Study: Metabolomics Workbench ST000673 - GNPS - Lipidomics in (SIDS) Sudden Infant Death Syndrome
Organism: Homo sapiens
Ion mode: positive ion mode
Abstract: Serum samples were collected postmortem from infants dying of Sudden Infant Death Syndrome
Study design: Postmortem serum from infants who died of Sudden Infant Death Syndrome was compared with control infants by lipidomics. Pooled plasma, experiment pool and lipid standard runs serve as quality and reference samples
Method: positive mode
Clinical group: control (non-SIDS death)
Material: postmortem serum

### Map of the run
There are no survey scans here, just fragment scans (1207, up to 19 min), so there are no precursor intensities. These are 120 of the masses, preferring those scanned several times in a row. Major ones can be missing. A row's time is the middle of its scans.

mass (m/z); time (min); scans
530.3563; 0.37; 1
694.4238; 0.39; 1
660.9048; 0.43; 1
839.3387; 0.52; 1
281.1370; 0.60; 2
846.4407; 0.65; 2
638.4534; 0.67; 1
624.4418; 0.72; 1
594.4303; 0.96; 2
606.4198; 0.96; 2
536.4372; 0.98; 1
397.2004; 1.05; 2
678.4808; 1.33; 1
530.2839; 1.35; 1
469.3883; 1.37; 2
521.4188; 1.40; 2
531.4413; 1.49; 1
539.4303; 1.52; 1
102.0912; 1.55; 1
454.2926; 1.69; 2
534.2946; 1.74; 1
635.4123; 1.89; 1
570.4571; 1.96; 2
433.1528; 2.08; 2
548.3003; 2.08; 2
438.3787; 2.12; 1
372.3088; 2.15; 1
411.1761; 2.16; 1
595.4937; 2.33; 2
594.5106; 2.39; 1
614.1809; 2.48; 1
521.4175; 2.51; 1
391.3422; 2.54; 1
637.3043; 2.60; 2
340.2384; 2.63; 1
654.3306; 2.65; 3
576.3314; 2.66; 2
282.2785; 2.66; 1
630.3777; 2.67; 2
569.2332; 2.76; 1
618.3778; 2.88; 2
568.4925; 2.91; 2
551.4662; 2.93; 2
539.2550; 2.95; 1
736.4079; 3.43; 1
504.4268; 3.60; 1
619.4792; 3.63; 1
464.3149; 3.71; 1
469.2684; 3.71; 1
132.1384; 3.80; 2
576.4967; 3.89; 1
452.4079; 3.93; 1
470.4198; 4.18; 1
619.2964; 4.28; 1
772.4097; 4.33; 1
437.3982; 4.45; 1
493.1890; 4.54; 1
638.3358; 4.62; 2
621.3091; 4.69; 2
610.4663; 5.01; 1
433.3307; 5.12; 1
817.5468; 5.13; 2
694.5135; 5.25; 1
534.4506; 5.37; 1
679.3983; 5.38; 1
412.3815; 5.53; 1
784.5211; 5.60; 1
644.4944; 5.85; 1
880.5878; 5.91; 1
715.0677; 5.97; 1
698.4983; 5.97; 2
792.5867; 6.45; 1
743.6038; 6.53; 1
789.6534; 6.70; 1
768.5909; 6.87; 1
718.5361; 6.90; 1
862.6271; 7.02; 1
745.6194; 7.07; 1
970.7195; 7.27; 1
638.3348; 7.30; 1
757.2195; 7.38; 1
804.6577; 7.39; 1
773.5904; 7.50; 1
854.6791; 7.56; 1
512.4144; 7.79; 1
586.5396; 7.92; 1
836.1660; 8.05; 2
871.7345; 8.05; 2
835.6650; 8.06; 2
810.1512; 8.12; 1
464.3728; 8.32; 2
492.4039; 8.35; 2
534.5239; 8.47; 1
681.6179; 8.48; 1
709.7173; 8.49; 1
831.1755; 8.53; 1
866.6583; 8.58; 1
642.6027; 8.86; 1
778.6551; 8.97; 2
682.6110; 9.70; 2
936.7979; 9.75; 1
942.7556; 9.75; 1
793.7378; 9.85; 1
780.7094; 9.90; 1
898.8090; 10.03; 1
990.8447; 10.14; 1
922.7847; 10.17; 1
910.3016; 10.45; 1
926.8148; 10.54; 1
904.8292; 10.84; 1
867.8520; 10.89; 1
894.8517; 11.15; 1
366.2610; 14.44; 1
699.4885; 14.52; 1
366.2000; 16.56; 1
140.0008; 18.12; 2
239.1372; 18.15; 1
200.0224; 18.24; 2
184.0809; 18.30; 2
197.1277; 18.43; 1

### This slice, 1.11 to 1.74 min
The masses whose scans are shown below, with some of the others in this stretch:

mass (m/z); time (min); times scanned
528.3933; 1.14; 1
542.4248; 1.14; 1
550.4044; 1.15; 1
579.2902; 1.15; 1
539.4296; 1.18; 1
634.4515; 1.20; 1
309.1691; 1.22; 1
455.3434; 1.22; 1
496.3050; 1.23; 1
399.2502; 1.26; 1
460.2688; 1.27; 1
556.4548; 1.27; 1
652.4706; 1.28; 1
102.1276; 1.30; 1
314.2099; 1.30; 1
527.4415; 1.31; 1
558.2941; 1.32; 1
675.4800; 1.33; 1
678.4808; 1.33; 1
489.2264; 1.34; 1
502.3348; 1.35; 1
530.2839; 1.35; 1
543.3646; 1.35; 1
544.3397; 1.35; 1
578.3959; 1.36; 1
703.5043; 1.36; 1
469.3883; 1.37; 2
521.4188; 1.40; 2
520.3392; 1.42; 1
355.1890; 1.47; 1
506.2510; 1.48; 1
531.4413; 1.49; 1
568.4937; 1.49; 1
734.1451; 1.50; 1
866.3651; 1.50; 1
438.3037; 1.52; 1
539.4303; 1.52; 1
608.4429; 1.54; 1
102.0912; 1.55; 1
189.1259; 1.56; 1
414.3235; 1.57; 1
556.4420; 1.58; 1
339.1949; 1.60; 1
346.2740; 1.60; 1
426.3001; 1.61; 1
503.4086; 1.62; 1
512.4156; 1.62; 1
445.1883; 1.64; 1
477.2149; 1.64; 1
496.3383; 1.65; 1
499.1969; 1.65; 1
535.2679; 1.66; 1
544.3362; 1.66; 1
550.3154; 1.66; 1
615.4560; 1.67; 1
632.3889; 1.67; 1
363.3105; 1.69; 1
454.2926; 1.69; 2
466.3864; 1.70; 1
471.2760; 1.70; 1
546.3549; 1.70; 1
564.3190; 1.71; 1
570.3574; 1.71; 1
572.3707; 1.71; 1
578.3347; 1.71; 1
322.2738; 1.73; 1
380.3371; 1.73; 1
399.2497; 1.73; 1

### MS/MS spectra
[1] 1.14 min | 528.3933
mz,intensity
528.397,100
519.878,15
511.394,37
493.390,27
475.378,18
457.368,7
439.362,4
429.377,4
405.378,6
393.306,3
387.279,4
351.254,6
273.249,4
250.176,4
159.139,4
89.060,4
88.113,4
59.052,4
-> Low-mass fragments fit 159.139 C9H19O2+, 89.060 C4H9O2+, 88.113 C5H14N+. No confident formula. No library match.

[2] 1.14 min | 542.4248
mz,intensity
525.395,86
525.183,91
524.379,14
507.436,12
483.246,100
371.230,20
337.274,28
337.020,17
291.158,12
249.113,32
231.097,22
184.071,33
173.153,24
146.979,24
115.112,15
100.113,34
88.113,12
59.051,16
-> Low-mass fragments fit 115.112 C7H15O+. No confident formula. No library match.

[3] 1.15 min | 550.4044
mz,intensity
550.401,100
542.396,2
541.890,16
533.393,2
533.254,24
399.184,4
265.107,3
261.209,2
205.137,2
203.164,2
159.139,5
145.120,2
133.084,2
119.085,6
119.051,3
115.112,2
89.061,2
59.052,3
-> Low-mass fragments fit 159.139 C9H19O2+, 119.085 C9H11+. No confident formula. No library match.

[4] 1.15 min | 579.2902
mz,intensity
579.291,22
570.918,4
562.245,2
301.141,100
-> Best ion formula, uncertain: C32H44NaO8+. A better scan would help confirm this.
Annotated peaks:
  579.291 C32H44NaO8+ precursor
  301.141 C16H22NaO4+

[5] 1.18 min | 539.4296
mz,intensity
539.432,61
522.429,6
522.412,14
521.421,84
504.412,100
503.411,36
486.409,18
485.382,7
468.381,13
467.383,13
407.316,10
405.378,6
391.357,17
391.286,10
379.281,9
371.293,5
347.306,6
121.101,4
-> Best ion formula, uncertain: C32H59O6+.
Annotated peaks:
  539.432 C32H59O6+ precursor
  521.421 C32H57O5+
  503.411 C32H55O4+
  486.409 C32H54O3+•
  485.382 C28H53O6+
  407.316 C25H43O4+
  391.357 C26H47O2+
  121.101 C9H13+
Possible structures for C32H58O6 [M+H]+ (probability):
  13,20-dioxodotriacontanedioic acid, O=C(O)CCCCCCCCCCCC(=O)CCCCCCC(=O)CCCCCCCCCCCC(=O)O (12%)
  something else (88%)

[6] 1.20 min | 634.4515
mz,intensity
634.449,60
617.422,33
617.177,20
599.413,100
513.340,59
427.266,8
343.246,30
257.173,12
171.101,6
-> Ion C33H64NO10+, likely [M+NH4]+ of C33H60O10; structure open.
Annotated peaks:
  634.449 C33H64NO10+ precursor
  599.413 C33H59O9+
  343.246 C19H35O5+
  171.101 C9H15O3+
Possible structures for C33H60O10 [M+NH4]+ (probability):
  CC(C)(CO)COC(=O)CCCCCCCC(=O)OCC(C)(C)COC(=O)CCCCCCCC(=O)OCC(C)(C)CO (in silico) (17%)
  something else (83%)

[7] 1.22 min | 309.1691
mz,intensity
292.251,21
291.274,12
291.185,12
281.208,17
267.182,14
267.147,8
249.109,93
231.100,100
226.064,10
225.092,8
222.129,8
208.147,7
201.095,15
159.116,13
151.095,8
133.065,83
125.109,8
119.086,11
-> Low-mass fragments fit 159.116 C12H15+, 119.086 C9H11+. No confident formula. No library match.

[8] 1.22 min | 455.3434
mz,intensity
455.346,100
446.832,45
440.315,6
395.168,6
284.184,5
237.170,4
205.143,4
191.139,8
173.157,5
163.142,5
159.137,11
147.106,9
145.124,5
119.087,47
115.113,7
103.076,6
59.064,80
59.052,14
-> Low-mass fragments fit 115.113 C7H15O+, 103.076 C5H11O2+. No confident formula. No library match.

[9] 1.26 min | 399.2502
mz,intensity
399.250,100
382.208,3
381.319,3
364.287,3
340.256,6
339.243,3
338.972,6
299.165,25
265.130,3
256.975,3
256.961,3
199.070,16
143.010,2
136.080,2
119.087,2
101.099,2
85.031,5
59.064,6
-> Best ion formula, uncertain: C18H40O7P+.

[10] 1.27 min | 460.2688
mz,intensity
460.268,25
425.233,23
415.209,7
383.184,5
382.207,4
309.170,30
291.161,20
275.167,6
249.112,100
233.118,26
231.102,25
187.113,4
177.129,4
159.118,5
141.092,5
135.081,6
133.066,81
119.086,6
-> Ion C26H38NO6+, likely [M+NH4]+ of C26H34O6; structure open.
Annotated peaks:
  460.268 C26H38NO6+ precursor
  425.233 C26H33O5+
  415.209 C24H31O6+
  383.184 C23H27O5+
  309.170 C17H25O5+
  291.161 C17H23O4+
  249.112 C14H17O4+
  233.118 C14H17O3+
  231.102 C14H15O3+
  187.113 C13H15O+
  177.129 C12H17O+
  141.092 C8H13O2+
  135.081 C9H11O+
  119.086 C9H11+

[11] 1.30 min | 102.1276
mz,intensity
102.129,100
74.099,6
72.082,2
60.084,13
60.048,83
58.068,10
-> Best ion formula, uncertain: C6H16N+.

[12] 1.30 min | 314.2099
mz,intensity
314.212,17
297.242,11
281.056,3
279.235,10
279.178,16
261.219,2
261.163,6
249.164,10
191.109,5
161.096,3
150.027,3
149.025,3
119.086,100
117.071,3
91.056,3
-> Candidate ion formulas, none certain: C20H28NO2+, score 0.54. If right, neutral C20H27NO2, [M+H]+. Under C20H28NO2+: assigned ions: 261.163 C20H21+, 249.164 C19H21+, 119.086 C9H11+. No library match.

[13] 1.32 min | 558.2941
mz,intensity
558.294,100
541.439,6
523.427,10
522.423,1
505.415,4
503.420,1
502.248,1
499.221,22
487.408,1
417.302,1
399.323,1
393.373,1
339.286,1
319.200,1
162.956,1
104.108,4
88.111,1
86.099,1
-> Losses from the precursor: C3H9N to 499.221. Low-mass fragments fit 104.108 C5H14NO+. No confident formula. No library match.

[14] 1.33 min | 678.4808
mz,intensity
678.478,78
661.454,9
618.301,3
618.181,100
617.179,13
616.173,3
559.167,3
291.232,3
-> Best ion formula, uncertain: C35H68NO11+. Some main peaks are unassigned, so the spectrum may be mixed.

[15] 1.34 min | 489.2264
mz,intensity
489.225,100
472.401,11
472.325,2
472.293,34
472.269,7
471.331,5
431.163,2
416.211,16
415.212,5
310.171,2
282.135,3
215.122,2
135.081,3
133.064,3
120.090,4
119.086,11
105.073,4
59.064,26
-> Low-mass fragments fit 135.081 C9H11O+, 119.086 C9H11+. No confident formula. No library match.

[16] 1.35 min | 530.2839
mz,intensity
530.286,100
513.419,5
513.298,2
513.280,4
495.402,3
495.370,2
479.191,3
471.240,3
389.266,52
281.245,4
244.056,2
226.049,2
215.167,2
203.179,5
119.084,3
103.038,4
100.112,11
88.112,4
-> Best ion formula, uncertain: C26H45NO8P+. A better scan would help confirm this.

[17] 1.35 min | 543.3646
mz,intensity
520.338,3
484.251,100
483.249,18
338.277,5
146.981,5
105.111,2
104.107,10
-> Best ion formula, uncertain: C28H51N2O8+. This ion alone may not settle the call.

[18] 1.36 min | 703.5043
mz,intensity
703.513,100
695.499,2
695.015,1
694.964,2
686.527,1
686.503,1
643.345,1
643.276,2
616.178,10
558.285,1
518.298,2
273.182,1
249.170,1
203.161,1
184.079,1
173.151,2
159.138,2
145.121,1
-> Low-mass fragments fit 159.138 C9H19O2+. No confident formula. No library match.

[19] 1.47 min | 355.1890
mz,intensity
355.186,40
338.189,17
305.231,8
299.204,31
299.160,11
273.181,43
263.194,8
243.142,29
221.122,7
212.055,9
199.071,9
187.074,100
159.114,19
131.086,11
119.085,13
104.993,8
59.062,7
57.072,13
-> Low-mass fragments fit 131.086 C10H11+, 119.085 C9H11+. No confident formula. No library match.

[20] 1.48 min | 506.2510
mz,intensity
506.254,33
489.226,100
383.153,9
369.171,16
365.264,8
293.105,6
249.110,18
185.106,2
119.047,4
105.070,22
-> Losses from the precursor: NH3 to 489.226. Low-mass fragments fit 105.070 C8H9+. Candidate ion formulas, none certain: C22H40N3O8S+, score 0.26. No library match.

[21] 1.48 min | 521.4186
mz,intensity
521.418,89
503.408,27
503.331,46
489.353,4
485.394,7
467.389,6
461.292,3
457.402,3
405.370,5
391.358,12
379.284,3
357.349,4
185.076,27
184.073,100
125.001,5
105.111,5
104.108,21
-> Losses from the precursor: H2O to 503.408. Low-mass fragments fit 104.108 C5H14NO+. No confident formula. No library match.

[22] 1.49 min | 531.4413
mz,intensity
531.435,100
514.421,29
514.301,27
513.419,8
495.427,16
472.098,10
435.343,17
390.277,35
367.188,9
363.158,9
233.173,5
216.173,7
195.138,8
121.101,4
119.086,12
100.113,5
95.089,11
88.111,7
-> Low-mass fragments fit 121.101 C9H13+, 119.086 C9H11+, 100.113 C6H14N+, 88.111 C5H14N+. No confident formula. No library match.

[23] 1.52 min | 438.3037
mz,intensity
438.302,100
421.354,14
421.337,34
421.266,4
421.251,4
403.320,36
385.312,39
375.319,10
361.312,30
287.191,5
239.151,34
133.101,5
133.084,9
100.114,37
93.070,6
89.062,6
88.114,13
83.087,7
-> Low-mass fragments fit 133.101 C10H13+, 93.070 C7H9+, 83.087 C6H11+. No confident formula. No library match.

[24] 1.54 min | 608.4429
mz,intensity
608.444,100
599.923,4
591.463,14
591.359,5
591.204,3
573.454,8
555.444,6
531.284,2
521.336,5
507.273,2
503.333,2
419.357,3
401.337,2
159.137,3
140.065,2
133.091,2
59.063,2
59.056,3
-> No confident formula. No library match.

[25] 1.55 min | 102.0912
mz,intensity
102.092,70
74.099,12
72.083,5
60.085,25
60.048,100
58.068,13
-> Best ion formula, uncertain: C5H12NO+.

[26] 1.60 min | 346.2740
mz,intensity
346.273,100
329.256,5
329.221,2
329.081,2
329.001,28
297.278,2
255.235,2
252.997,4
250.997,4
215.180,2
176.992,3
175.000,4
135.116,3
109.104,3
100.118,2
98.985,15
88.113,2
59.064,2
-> Best ion formula, uncertain: C22H36NO2+.

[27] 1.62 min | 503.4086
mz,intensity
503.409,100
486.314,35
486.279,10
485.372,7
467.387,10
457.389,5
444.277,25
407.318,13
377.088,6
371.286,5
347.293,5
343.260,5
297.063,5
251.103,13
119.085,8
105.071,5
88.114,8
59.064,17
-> Losses from the precursor: 2 H2O to 467.387. Low-mass fragments fit 119.085 C9H11+. No confident formula. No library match.

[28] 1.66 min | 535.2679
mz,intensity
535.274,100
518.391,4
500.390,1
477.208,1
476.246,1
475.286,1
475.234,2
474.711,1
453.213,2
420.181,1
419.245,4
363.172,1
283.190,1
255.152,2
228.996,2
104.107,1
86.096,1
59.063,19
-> Low-mass fragments fit 104.107 C5H14NO+, 86.096 C5H12N+. No confident formula. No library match.

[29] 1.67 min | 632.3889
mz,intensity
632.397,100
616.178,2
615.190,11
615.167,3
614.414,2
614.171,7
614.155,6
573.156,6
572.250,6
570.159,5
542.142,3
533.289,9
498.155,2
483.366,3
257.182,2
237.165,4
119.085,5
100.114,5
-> Low-mass fragments fit 119.085 C9H11+. No confident formula. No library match.

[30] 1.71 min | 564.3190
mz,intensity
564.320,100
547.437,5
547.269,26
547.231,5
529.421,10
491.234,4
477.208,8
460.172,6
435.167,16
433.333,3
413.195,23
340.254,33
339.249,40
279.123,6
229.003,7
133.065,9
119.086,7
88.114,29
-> Low-mass fragments fit 119.086 C9H11+. No confident formula. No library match.

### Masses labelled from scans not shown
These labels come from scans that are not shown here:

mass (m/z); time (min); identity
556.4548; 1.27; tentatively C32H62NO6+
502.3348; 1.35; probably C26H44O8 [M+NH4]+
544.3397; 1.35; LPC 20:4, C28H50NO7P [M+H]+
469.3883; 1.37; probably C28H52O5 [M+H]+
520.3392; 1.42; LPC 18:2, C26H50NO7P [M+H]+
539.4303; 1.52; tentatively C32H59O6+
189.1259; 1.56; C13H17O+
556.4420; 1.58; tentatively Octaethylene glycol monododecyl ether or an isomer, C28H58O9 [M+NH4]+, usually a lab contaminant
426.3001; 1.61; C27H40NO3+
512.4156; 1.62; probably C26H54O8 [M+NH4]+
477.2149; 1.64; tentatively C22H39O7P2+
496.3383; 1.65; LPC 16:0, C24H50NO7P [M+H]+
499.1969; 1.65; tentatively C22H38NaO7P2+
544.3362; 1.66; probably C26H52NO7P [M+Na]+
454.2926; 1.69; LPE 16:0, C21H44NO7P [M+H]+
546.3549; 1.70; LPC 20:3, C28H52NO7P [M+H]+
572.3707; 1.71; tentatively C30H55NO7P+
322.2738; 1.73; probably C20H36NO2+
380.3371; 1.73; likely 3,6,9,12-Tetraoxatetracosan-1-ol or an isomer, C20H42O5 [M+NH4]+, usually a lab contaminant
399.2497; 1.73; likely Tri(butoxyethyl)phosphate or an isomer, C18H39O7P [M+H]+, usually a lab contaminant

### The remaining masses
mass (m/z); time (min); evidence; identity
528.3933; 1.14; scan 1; unknown
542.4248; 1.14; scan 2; unknown
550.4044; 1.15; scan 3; unknown
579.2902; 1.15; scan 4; tentatively C32H44NaO8+
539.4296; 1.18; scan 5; tentatively C32H59O6+
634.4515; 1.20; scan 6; probably C33H60O10 [M+NH4]+
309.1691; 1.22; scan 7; unknown
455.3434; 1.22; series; probably an ethoxylated polymer, one of a series 44.026 Da apart in neutral mass
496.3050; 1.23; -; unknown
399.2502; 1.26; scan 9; tentatively C18H40O7P+
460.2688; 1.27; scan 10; probably C26H34O6 [M+NH4]+
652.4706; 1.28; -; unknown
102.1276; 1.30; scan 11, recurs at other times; tentatively C6H16N+ (perhaps background, or a peak's tail)
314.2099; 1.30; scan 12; unknown
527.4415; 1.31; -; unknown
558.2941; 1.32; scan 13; unknown
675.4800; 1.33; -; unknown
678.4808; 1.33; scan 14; tentatively C35H68NO11+ (the spectrum may be mixed)
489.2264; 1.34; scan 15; unknown
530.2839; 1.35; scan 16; tentatively C26H45NO8P+
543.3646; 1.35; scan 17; tentatively C28H51N2O8+
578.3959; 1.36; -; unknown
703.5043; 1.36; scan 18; unknown
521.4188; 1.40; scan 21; unknown
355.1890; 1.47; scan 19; unknown
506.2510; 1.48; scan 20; unknown
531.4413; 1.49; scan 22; unknown
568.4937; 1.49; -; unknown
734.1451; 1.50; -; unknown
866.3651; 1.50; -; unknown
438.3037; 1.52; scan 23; unknown
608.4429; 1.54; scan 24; unknown
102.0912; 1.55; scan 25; tentatively C5H12NO+
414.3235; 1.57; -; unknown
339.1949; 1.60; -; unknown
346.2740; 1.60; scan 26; tentatively C22H36NO2+
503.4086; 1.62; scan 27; unknown
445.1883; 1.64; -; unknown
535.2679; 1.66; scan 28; unknown
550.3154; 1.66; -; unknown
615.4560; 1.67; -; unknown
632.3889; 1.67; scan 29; unknown
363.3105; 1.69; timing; probably [M+H]+ of the molecule that gives 380.3371 (likely 3,6,9,12-Tetraoxatetracosan-1-ol or an isomer), usually a lab contaminant
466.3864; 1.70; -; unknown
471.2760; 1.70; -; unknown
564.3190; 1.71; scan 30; unknown
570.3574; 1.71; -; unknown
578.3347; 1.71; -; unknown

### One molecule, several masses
- At 1.73 min, 2 masses probably come from one molecule, likely 3,6,9,12-Tetraoxatetracosan-1-ol or an isomer (C20H42O5), usually a lab contaminant: 380.3371 [M+NH4]+ and 363.3105 [M+H]+.